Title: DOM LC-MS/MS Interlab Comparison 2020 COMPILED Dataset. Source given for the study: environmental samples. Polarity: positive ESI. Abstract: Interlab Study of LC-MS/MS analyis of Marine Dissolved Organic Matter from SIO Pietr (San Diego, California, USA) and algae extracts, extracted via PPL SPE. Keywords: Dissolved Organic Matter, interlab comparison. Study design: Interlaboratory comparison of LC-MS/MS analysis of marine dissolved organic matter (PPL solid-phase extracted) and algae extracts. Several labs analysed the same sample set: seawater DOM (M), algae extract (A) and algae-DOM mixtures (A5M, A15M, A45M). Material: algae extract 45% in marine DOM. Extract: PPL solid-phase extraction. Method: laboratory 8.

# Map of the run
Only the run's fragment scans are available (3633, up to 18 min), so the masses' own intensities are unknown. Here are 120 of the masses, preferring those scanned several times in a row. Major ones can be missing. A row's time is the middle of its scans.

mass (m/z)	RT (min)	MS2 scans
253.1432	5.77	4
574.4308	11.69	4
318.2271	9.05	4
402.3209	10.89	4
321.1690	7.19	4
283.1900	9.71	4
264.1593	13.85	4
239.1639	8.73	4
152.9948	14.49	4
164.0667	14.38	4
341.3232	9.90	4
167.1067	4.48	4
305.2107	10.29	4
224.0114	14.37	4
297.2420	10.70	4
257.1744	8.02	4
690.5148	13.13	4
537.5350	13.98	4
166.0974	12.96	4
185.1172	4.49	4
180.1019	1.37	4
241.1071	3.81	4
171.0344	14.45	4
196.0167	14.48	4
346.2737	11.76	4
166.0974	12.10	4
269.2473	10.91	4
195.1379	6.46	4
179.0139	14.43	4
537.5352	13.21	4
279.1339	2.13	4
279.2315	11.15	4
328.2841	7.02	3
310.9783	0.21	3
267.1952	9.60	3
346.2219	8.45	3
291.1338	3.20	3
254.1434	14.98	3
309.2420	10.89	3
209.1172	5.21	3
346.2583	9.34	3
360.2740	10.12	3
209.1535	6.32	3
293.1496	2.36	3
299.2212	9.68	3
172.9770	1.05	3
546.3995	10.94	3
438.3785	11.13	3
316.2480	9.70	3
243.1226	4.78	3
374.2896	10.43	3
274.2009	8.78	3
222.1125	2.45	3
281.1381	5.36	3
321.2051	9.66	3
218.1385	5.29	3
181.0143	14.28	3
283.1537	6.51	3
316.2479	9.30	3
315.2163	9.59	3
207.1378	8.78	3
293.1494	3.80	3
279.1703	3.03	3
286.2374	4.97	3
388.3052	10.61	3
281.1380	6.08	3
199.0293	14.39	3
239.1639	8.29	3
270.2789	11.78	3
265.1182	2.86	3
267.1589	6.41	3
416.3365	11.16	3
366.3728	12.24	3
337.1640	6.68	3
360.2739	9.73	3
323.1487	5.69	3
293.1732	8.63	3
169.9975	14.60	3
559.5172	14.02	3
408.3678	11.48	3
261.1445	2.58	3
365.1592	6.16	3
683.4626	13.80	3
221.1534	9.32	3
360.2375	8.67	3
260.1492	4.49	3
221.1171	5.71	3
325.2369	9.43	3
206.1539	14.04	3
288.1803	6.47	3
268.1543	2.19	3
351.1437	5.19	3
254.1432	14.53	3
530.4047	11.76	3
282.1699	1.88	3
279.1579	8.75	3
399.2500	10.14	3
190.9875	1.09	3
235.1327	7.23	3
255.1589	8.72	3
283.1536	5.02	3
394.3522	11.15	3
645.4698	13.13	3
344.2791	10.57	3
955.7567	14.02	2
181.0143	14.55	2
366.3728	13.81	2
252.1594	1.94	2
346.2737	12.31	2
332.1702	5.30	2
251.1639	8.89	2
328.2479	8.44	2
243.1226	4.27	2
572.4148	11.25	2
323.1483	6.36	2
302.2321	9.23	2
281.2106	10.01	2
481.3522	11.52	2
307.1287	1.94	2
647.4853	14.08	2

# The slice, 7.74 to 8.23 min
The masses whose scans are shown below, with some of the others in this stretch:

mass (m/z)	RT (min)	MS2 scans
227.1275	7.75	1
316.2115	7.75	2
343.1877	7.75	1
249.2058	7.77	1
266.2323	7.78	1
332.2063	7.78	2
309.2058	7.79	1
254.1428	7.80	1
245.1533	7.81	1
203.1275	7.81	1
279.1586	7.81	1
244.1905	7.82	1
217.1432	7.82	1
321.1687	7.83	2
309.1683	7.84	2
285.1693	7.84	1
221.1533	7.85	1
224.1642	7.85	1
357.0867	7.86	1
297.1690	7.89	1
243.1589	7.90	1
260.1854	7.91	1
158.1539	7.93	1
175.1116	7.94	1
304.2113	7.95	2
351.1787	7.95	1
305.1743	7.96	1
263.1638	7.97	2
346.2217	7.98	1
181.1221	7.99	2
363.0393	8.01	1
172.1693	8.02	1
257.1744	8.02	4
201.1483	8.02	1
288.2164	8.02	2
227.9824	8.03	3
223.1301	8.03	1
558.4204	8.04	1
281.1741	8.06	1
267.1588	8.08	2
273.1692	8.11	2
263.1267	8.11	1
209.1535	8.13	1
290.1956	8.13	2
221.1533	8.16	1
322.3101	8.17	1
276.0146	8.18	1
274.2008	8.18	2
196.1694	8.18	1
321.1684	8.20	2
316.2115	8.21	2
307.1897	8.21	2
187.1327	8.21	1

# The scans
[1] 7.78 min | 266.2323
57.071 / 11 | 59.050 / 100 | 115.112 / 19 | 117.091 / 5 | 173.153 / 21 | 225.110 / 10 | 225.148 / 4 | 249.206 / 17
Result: Tentatively Tri(propylene glycol) butyl ether, CCCCOCC(C)OCC(C)OCC(C)O or a related isomer (C13H28O4, [M+NH4]+). Likely class: Organooxygen compounds.
Possible structures for C13H28O4 [M+NH4]+ (probability):
- Tri(propylene glycol) butyl ether, CCCCOCC(C)OCC(C)OCC(C)O: 0.37
- 3-[3-(3-butoxypropoxy)propoxy]propan-1-ol, CCCCOCCCOCCCOCCCO: 0.14
- not listed: 0.49
Annotated peaks:
- 249.206: C13H29O4+ (loss of NH3)
- 173.153: C10H21O2+
- 117.091: C6H13O2+
- 115.112: C7H15O+
- 59.050: C3H7O+
- 57.071: C4H9+

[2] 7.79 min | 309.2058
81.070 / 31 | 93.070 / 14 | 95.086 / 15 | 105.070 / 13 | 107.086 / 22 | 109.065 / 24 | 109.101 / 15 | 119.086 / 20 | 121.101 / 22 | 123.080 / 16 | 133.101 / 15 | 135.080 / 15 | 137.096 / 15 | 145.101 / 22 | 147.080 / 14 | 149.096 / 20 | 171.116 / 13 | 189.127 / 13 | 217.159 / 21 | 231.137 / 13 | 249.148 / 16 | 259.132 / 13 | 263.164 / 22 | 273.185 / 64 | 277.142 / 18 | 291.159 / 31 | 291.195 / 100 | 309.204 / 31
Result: The ion is C18H29O4+.
Annotated peaks:
- 309.204: C18H29O4+ (precursor)
- 291.195: C18H27O3+ (loss of H2O)
- 273.185: C18H25O2+ (loss of 2 H2O)
- 263.164: C16H23O3+ (loss of C2H6O)
- 217.159: C15H21O+ (loss of C3H8O3)
- 189.127: C13H17O+
- 149.096: C10H13O+
- 147.080: C10H11O+
- 145.101: C11H13+
- 137.096: C9H13O+
- 135.080: C9H11O+
- 133.101: C10H13+
- 123.080: C8H11O+
- 121.101: C9H13+
- 119.086: C9H11+
- 109.101: C8H13+
- 109.065: C7H9O+
- 107.086: C8H11+
- 105.070: C8H9+
- 95.086: C7H11+
- 93.070: C7H9+
- 81.070: C6H9+

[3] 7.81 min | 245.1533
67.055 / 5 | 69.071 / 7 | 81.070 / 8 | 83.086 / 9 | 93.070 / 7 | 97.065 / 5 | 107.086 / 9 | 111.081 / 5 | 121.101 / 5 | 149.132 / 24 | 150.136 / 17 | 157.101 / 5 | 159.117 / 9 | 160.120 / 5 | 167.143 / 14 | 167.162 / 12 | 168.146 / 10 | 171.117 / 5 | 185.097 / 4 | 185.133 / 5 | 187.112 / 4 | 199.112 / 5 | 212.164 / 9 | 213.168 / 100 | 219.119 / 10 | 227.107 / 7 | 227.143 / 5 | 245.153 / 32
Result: Tentative composition C16H21O2+. Some main peaks are unassigned, so the spectrum may be mixed.

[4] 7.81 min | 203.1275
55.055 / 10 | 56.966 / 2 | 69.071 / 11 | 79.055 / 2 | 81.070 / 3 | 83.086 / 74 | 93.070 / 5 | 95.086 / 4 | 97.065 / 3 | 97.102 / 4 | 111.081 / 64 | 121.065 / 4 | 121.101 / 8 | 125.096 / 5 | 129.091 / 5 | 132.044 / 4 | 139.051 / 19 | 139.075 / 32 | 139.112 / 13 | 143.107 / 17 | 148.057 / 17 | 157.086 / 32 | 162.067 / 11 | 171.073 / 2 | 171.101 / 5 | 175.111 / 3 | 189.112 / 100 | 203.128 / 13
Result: C10H19O4+; most likely C10H18O4 as [M+H]+. No structure assigned. Likely class: Fatty Acyls.
Possible structures for C10H18O4 [M+H]+ (probability):
- 8-ethoxy-8-oxooctanoic acid, CCOC(=O)CCCCCCC(=O)O: 0.18
- Dimethyl suberate, COC(=O)CCCCCCC(=O)OC: 0.13
- Sebacic acid, O=C(O)CCCCCCCCC(=O)O: 0.09
- COC(=O)CCCCCCCC(=O)O: 0.08
- not listed: 0.52
Annotated peaks:
- 203.128: C10H19O4+ (precursor)
- 189.112: C9H17O4+ (loss of CH2)
- 171.101: C9H15O3+ (loss of CH4O)
- 157.086: C8H13O3+ (loss of C2H6O)
- 143.107: C8H15O2+ (loss of C2H4O2)
- 139.112: C9H15O+ (loss of CH2O2 + H2O)
- 139.075: C8H11O2+
- 129.091: C7H13O2+ (loss of C3H6O2)
- 125.096: C8H13O+ (loss of C2H6O3)
- 121.101: C9H13+
- 111.081: C7H11O+ (loss of C3H8O3)
- 97.102: C7H13+
- 95.086: C7H11+
- 93.070: C7H9+
- 83.086: C6H11+
- 69.071: C5H9+
- 55.055: C4H7+

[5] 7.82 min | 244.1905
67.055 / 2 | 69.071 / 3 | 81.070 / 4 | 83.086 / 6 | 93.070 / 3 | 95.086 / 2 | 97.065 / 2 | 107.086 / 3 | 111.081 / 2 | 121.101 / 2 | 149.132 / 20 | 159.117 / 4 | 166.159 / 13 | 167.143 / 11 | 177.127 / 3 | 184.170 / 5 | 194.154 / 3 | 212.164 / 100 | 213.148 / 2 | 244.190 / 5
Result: C13H26NO3+; most likely C13H25NO3 as [M+H]+. No structure assigned. Likely class: Fatty Acyls.
Annotated peaks:
- 244.190: C13H26NO3+ (precursor)
- 212.164: C12H22NO2+ (loss of CH4O)
- 184.170: C11H22NO+ (loss of C2H4O2)
- 167.143: C11H19O+ (loss of C2H7NO2)
- 166.159: C11H20N+ (loss of C2H6O3)
- 159.117: C12H15+
- 149.132: C11H17+
- 83.086: C6H11+
- 81.070: C6H9+

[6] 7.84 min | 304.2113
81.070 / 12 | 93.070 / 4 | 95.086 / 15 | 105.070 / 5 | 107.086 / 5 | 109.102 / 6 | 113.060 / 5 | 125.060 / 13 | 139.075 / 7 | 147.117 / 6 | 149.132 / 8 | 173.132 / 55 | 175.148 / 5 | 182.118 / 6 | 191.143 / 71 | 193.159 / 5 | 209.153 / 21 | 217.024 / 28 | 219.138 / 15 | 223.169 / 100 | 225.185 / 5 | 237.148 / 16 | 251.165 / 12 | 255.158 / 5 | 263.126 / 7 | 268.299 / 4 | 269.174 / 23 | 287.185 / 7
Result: C15H30NO5+; most likely C15H26O5 as [M+NH4]+. No structure assigned.
Annotated peaks:
- 287.185: C15H27O5+ (loss of NH3)
- 269.174: C15H25O4+ (loss of H2O + NH3)
- 251.165: C15H23O3+ (loss of 2 H2O + NH3)
- 237.148: C14H21O3+
- 225.185: C14H25O2+ (loss of CH5NO3)
- 223.169: C14H23O2+
- 219.138: C14H19O2+
- 209.153: C13H21O2+
- 193.159: C13H21O+
- 191.143: C13H19O+
- 175.148: C13H19+
- 173.132: C13H17+
- 149.132: C11H17+
- 147.117: C11H15+
- 139.075: C8H11O2+
- 125.060: C7H9O2+
- 113.060: C6H9O2+
- 109.102: C8H13+
- 107.086: C8H11+
- 105.070: C8H9+
- 95.086: C7H11+
- 93.070: C7H9+
- 81.070: C6H9+

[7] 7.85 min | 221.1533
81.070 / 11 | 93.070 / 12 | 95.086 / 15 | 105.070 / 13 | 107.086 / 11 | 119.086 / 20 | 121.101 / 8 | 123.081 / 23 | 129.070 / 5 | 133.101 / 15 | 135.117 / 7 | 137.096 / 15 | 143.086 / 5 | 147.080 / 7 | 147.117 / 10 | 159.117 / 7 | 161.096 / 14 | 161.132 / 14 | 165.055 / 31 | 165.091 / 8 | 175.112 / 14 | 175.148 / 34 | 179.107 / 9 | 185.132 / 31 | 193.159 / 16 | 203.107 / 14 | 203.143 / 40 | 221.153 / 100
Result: The ion is C14H21O2+.
Annotated peaks:
- 221.153: C14H21O2+ (precursor)
- 203.143: C14H19O+ (loss of H2O)
- 193.159: C13H21O+ (loss of CO)
- 185.132: C14H17+ (loss of 2 H2O)
- 179.107: C11H15O2+ (loss of C3H6)
- 175.148: C13H19+ (loss of CH2O2)
- 175.112: C12H15O+ (loss of C2H6O)
- 165.091: C10H13O2+ (loss of C4H8)
- 161.132: C12H17+ (loss of C2H4O2)
- 161.096: C11H13O+ (loss of C3H8O)
- 159.117: C12H15+ (loss of C2H6O2)
- 147.117: C11H15+ (loss of C3H6O2)
- 147.080: C10H11O+ (loss of C4H10O)
- 143.086: C11H11+
- 137.096: C9H13O+ (loss of C5H8O)
- 135.117: C10H15+ (loss of C4H6O2)
- 133.101: C10H13+ (loss of C4H8O2)
- 123.081: C8H11O+ (loss of C6H10O)
- 121.101: C9H13+
- 119.086: C9H11+
- 107.086: C8H11+
- 105.070: C8H9+
- 95.086: C7H11+
- 93.070: C7H9+
- 81.070: C6H9+

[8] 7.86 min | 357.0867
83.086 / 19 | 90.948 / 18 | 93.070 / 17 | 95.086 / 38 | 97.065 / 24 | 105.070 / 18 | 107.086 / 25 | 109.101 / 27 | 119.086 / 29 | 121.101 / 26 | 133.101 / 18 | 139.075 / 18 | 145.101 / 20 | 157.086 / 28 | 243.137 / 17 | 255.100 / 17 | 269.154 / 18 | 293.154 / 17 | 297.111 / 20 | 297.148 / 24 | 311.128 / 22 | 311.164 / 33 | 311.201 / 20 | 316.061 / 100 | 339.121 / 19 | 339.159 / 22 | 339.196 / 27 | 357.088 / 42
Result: Small ions: 145.101 C11H13+, 133.101 C10H13+, 121.101 C9H13+, 119.086 C9H11+, 109.101 C8H13+, 107.086 C8H11+, 105.070 C8H9+, 97.065 C6H9O+, 95.086 C7H11+, 93.070 C7H9+, 83.086 C6H11+. Formula: undetermined. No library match.

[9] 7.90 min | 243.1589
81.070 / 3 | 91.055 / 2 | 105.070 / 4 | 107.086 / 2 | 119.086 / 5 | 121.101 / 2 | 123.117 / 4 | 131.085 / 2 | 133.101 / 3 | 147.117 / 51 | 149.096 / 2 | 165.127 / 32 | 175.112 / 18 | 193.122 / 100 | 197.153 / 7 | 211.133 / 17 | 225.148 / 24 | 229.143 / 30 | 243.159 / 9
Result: The ion is C13H23O4+.
Annotated peaks:
- 243.159: C13H23O4+ (precursor)
- 229.143: C12H21O4+ (loss of CH2)
- 225.148: C13H21O3+ (loss of H2O)
- 211.133: C12H19O3+ (loss of CH4O)
- 197.153: C12H21O2+ (loss of CH2O2)
- 193.122: C12H17O2+
- 175.112: C12H15O+
- 165.127: C11H17O+ (loss of C2H6O3)
- 147.117: C11H15+
- 123.117: C9H15+
- 119.086: C9H11+
- 105.070: C8H9+

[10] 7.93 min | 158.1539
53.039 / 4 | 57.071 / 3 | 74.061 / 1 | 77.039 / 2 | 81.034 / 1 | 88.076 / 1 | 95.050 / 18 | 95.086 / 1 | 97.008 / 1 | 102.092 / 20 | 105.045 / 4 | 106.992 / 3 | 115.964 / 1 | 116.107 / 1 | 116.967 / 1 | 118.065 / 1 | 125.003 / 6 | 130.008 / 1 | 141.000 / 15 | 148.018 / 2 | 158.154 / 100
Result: C9H20NO+; most likely C9H19NO as [M+H]+. No structure assigned.

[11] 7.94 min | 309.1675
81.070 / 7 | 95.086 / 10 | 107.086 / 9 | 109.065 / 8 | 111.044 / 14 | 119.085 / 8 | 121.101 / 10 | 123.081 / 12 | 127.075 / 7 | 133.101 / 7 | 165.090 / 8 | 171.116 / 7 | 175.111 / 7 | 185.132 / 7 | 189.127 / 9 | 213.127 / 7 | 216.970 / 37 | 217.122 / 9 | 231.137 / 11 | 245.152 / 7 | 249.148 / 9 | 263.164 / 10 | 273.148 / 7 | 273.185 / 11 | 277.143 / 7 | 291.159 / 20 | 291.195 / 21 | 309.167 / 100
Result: Losses from the precursor: H2O to 291.159, CH4O to 277.143, C2H4O2 to 249.148, CH2O2 + H2O to 245.152. Small ions: 133.101 C10H13+, 123.081 C8H11O+, 121.101 C9H13+, 119.085 C9H11+, 111.044 C6H7O2+, 109.065 C7H9O+, 107.086 C8H11+, 95.086 C7H11+, 81.070 C6H9+. Formula: undetermined. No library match.

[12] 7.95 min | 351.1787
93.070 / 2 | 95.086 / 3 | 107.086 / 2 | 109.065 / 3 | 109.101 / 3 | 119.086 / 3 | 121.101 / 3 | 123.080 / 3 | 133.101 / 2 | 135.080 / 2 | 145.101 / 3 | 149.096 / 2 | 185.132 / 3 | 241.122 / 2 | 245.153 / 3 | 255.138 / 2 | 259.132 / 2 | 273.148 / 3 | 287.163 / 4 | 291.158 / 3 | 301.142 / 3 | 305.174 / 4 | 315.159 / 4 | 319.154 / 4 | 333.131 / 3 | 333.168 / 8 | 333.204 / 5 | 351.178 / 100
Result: Losses from the precursor: H2O to 333.168, CH4O to 319.154, 2 H2O to 315.159, CH2O2 to 305.174. Small ions: 145.101 C11H13+, 133.101 C10H13+, 123.080 C8H11O+, 121.101 C9H13+, 119.086 C9H11+, 109.101 C8H13+, 109.065 C7H9O+, 107.086 C8H11+, 95.086 C7H11+, 93.070 C7H9+. Formula: undetermined. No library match.

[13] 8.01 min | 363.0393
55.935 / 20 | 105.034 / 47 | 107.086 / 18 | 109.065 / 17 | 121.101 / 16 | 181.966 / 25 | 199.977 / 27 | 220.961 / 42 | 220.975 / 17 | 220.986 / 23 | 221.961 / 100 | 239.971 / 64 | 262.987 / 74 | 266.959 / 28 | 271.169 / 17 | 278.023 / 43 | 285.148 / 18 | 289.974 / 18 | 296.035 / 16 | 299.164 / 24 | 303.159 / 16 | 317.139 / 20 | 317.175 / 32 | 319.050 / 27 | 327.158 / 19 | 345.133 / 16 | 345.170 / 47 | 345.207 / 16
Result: Losses from the precursor: CO2 to 319.050. Small ions: 121.101 C9H13+, 109.065 C7H9O+, 107.086 C8H11+. Formula: undetermined. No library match.

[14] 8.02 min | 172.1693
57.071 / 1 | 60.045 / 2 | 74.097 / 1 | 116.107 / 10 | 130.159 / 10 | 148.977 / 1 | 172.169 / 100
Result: Likely N,N-Dibutylacetamide, CCCCN(CCCC)C(C)=O (C10H21NO, [M+H]+).
Possible structures for C10H21NO [M+H]+ (probability):
- N,N-Dibutylacetamide, CCCCN(CCCC)C(C)=O: 0.71
- not listed: 0.29
Annotated peaks:
- 172.169: C10H22NO+ (precursor)
- 130.159: C8H20N+ (loss of C2H2O)
- 116.107: C6H14NO+ from *N(CCCC)C(C)=O
- 74.097: C4H12N+ (loss of C6H10O)
- 60.045: C2H6NO+
- 57.071: C4H9+ from *CCCC

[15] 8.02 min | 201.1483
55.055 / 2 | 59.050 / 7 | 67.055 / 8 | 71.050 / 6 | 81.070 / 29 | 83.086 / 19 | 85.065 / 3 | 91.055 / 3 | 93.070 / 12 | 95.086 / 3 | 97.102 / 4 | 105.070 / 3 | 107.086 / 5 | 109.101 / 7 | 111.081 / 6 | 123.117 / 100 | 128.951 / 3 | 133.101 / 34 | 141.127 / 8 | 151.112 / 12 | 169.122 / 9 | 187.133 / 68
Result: C11H21O3+; most likely C11H20O3 as [M+H]+. No structure assigned. Likely class: Fatty Acyls.
Possible structures for C11H20O3 [M+H]+ (probability):
- Methyl 9-oxodecanoate, COC(=O)CCCCCCCC(C)=O: 0.43
- methyl (2S,4S,6R)-2,4,6-trimethyl-7-oxoheptanoate, COC(=O)C(C)CC(C)CC(C)C=O: 0.05
- not listed: 0.52
Annotated peaks:
- 187.133: C10H19O3+ (loss of CH2)
- 169.122: C10H17O2+ (loss of CH4O)
- 151.112: C10H15O+
- 141.127: C9H17O+ (loss of C2H4O2)
- 133.101: C10H13+
- 123.117: C9H15+ (loss of C2H6O3)
- 111.081: C7H11O+ (loss of C4H10O2)
- 109.101: C8H13+ (loss of C3H8O3)
- 107.086: C8H11+
- 97.102: C7H13+
- 93.070: C7H9+
- 83.086: C6H11+
- 81.070: C6H9+
- 71.050: C4H7O+
- 67.055: C5H7+
- 59.050: C3H7O+

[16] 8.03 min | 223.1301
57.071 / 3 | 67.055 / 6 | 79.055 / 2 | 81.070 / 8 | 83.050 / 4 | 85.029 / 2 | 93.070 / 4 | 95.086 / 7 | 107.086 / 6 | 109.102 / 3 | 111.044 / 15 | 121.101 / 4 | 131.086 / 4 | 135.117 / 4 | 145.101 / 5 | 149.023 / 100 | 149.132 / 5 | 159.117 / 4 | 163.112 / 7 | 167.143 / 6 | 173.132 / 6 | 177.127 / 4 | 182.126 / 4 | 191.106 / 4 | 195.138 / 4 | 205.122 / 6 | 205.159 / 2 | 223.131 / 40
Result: Tentative composition C11H20NaO3+. This scan alone may not settle the call. Some main peaks are unassigned, so the spectrum may be mixed.

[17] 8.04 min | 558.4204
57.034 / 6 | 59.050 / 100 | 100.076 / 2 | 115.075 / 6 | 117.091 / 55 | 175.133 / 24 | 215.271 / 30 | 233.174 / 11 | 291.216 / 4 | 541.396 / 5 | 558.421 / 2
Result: Likely PPG (9), CC(O)COC(C)COC(C)COC(C)COC(C)COC(C)COC(C)COC(C)COC(C)CO (C27H56O10, [M+NH4]+). Likely class: Organooxygen compounds.
Possible structures for C27H56O10 [M+NH4]+ (probability):
- PPG (9), CC(O)COC(C)COC(C)COC(C)COC(C)COC(C)COC(C)COC(C)COC(C)CO: 0.85
- not listed: 0.15
Annotated peaks:
- 558.421: C27H60NO10+ (precursor)
- 541.396: C27H57O10+ (loss of NH3)
- 233.174: C12H25O4+
- 175.133: C9H19O3+
- 117.091: C6H13O2+
- 115.075: C6H11O2+
- 59.050: C3H7O+
- 57.034: C3H5O+

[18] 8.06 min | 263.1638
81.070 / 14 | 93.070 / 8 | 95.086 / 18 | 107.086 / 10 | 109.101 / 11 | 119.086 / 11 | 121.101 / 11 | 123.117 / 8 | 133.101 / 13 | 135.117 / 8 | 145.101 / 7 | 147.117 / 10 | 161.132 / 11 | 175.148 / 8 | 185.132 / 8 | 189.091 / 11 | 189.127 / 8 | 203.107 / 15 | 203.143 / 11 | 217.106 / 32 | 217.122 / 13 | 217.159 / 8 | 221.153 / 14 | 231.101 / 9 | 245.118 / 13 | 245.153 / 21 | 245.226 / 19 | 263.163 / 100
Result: The ion is C16H23O3+.
Annotated peaks:
- 263.163: C16H23O3+ (precursor)
- 245.153: C16H21O2+ (loss of H2O)
- 221.153: C14H21O2+ (loss of C2H2O)
- 217.159: C15H21O+ (loss of CH2O2)
- 217.122: C14H17O2+ (loss of C2H6O)
- 203.143: C14H19O+ (loss of C2H4O2)
- 203.107: C13H15O2+ (loss of C3H8O)
- 189.127: C13H17O+ (loss of C3H6O2)
- 189.091: C12H13O2+ (loss of C4H10O)
- 185.132: C14H17+ (loss of C2H6O3)
- 175.148: C13H19+ (loss of C3H4O3)
- 161.132: C12H17+
- 147.117: C11H15+
- 145.101: C11H13+
- 135.117: C10H15+
- 133.101: C10H13+
- 123.117: C9H15+
- 121.101: C9H13+
- 119.086: C9H11+
- 109.101: C8H13+
- 107.086: C8H11+
- 95.086: C7H11+
- 93.070: C7H9+
- 81.070: C6H9+

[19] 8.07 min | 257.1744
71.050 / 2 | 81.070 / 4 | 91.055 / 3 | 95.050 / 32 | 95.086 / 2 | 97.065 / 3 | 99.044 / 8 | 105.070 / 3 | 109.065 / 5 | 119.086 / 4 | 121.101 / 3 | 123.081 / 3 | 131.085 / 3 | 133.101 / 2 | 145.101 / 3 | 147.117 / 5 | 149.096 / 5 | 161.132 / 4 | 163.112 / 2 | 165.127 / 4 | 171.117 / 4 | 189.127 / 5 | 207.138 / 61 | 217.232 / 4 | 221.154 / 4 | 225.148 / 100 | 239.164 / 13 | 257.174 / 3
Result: C14H25O4+; most likely C14H24O4 as [M+H]+. No structure assigned.
Annotated peaks:
- 257.174: C14H25O4+ (precursor)
- 239.164: C14H23O3+ (loss of H2O)
- 225.148: C13H21O3+ (loss of CH4O)
- 221.154: C14H21O2+ (loss of 2 H2O)
- 207.138: C13H19O2+
- 189.127: C13H17O+
- 171.117: C13H15+
- 161.132: C12H17+
- 147.117: C11H15+
- 109.065: C7H9O+
- 99.044: C5H7O2+
- 95.050: C6H7O+

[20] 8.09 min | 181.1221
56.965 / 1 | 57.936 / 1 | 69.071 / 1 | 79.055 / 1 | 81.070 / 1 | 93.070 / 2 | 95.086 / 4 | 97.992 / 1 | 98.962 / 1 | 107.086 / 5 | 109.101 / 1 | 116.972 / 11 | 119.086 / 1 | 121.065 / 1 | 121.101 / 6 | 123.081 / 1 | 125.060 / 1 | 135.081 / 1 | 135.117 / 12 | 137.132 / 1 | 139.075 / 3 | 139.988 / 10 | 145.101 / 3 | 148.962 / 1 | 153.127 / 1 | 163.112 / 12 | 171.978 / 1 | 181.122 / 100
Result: Tentatively Dihydroactinidiolide, CC1(C)CCCC2(C)OC(=O)C=C12 (C11H16O2, [M+H]+).
Possible structures for C11H16O2 [M+H]+ (probability):
- Dihydroactinidiolide, CC1(C)CCCC2(C)OC(=O)C=C12: 0.55
- not listed: 0.45
Annotated peaks:
- 181.122: C11H17O2+ (precursor)
- 163.112: C11H15O+ (loss of H2O)
- 153.127: C10H17O+ (loss of CO)
- 145.101: C11H13+ (loss of 2 H2O)
- 139.075: C8H11O2+ (loss of C3H6)
- 137.132: C10H17+ (loss of CO2)
- 135.117: C10H15+ (loss of CH2O2)
- 135.081: C9H11O+ (loss of C2H6O)
- 125.060: C7H9O2+ (loss of C4H8)
- 123.081: C8H11O+ (loss of C3H6O)
- 121.101: C9H13+ (loss of C2H4O2)
- 121.065: C8H9O+ (loss of C3H8O)
- 119.086: C9H11+ (loss of C2H6O2)
- 109.101: C8H13+ (loss of C3H4O2)
- 107.086: C8H11+ (loss of C3H6O2)
- 95.086: C7H11+ (loss of C4H6O2)
- 93.070: C7H9+ (loss of C4H8O2)
- 81.070: C6H9+
- 79.055: C6H7+
- 69.071: C5H9+

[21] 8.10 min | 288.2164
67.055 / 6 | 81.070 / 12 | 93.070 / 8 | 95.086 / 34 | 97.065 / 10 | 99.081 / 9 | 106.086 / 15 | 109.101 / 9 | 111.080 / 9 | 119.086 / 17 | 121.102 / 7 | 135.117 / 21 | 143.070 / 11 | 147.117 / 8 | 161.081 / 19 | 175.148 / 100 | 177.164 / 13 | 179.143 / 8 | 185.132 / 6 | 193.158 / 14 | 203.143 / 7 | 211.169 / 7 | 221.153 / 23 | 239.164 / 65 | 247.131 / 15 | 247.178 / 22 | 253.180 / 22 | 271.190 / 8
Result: The ion is C15H30NO4+.
Annotated peaks:
- 271.190: C15H27O4+ (loss of NH3)
- 253.180: C15H25O3+ (loss of H2O + NH3)
- 239.164: C14H23O3+
- 221.153: C14H21O2+
- 211.169: C13H23O2+ (loss of C2H7NO2)
- 203.143: C14H19O+
- 193.158: C13H21O+
- 179.143: C12H19O+
- 177.164: C13H21+
- 175.148: C13H19+
- 161.081: C7H13O4+
- 147.117: C11H15+
- 143.070: C7H11O3+
- 135.117: C10H15+
- 121.102: C9H13+
- 119.086: C9H11+
- 111.080: C7H11O+
- 109.101: C8H13+
- 99.081: C6H11O+
- 97.065: C6H9O+
- 95.086: C7H11+
- 93.070: C7H9+
- 81.070: C6H9+
- 67.055: C5H7+

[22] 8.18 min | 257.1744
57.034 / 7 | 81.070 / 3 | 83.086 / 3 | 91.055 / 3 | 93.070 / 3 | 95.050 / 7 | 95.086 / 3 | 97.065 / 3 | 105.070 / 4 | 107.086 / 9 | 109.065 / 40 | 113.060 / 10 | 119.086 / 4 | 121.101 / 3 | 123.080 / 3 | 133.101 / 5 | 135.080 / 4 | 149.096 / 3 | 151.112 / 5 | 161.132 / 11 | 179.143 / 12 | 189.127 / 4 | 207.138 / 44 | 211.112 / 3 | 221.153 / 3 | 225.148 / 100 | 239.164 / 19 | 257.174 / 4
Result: The ion is C14H25O4+.
Annotated peaks:
- 257.174: C14H25O4+ (precursor)
- 239.164: C14H23O3+ (loss of H2O)
- 225.148: C13H21O3+ (loss of CH4O)
- 207.138: C13H19O2+
- 179.143: C12H19O+ (loss of C2H6O3)
- 161.132: C12H17+
- 151.112: C10H15O+
- 133.101: C10H13+
- 113.060: C6H9O2+
- 109.065: C7H9O+
- 107.086: C8H11+
- 105.070: C8H9+
- 95.050: C6H7O+
- 57.034: C3H5O+

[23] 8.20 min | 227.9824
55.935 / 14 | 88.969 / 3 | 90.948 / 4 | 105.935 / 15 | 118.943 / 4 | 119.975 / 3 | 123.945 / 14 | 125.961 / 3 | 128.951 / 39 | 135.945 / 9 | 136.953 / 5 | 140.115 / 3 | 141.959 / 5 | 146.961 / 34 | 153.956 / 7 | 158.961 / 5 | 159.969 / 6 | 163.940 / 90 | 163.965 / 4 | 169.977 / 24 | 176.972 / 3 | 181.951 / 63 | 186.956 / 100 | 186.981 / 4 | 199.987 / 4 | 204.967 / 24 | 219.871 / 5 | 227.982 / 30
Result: Reads as inorganic or metal-containing ion.

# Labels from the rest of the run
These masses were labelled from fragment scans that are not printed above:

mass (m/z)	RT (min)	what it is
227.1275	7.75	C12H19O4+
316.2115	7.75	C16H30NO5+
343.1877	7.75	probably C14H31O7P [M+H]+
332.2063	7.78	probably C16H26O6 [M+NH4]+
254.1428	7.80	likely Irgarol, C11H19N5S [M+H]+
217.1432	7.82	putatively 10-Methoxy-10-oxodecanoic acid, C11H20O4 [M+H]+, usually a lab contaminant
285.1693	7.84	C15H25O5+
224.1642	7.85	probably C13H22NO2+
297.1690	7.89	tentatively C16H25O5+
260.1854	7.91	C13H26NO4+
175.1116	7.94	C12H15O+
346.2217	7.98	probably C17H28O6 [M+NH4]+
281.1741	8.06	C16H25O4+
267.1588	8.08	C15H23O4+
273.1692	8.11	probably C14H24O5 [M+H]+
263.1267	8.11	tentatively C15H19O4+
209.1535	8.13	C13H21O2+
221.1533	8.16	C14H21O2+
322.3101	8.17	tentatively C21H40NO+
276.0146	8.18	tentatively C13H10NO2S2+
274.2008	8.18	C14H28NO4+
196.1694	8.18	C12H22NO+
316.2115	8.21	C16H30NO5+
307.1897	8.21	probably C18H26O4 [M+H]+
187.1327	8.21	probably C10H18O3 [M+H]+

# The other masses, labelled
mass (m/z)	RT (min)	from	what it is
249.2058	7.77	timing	probably [M+H]+ of the molecule that gives 266.2323 (tentatively Tri(propylene glycol) butyl ether or an isomer), usually a lab contaminant
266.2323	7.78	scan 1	tentatively Tri(propylene glycol) butyl ether or an isomer, C13H28O4 [M+NH4]+, usually a lab contaminant
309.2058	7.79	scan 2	C18H29O4+
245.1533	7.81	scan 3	tentatively C16H21O2+ (the spectrum may be mixed)
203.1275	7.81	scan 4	probably C10H18O4 [M+H]+
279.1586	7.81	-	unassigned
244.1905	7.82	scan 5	probably C13H25NO3 [M+H]+
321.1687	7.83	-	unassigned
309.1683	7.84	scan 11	unassigned
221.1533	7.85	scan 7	C14H21O2+
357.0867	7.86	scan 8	unassigned
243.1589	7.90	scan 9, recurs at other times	C13H23O4+ (perhaps background, or a peak's tail)
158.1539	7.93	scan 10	probably C9H19NO [M+H]+
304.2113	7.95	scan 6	probably C15H26O5 [M+NH4]+
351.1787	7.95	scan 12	unassigned
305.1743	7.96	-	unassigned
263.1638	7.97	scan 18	C16H23O3+
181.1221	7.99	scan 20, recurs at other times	tentatively Dihydroactinidiolide, C11H16O2 [M+H]+ (perhaps background, or a peak's tail)
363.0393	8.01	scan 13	unassigned
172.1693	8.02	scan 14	likely N,N-Dibutylacetamide, C10H21NO [M+H]+, usually a lab contaminant
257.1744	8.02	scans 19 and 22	probably C14H24O4 [M+H]+
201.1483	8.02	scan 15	probably C11H20O3 [M+H]+
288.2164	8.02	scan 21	C15H30NO4+
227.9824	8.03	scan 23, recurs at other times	probably an inorganic or metal-containing ion (perhaps background, or a peak's tail)
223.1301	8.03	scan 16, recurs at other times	tentatively C11H20NaO3+ (the spectrum may be mixed) (perhaps background, or a peak's tail)
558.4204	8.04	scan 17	likely PPG (9), C27H56O10 [M+NH4]+, usually a lab contaminant
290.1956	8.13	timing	probably [M+NH4]+ of the molecule that gives 273.1692 (C14H24O5)
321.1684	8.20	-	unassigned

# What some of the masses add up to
- At 7.78 min, 2 masses probably come from one molecule, tentatively Tri(propylene glycol) butyl ether or an isomer (C13H28O4), usually a lab contaminant: 266.2323 [M+NH4]+ and 249.2058 [M+H]+.
- At 8.11 min, 2 masses probably come from one molecule, C14H24O5: 273.1692 [M+H]+ and 290.1956 [M+NH4]+.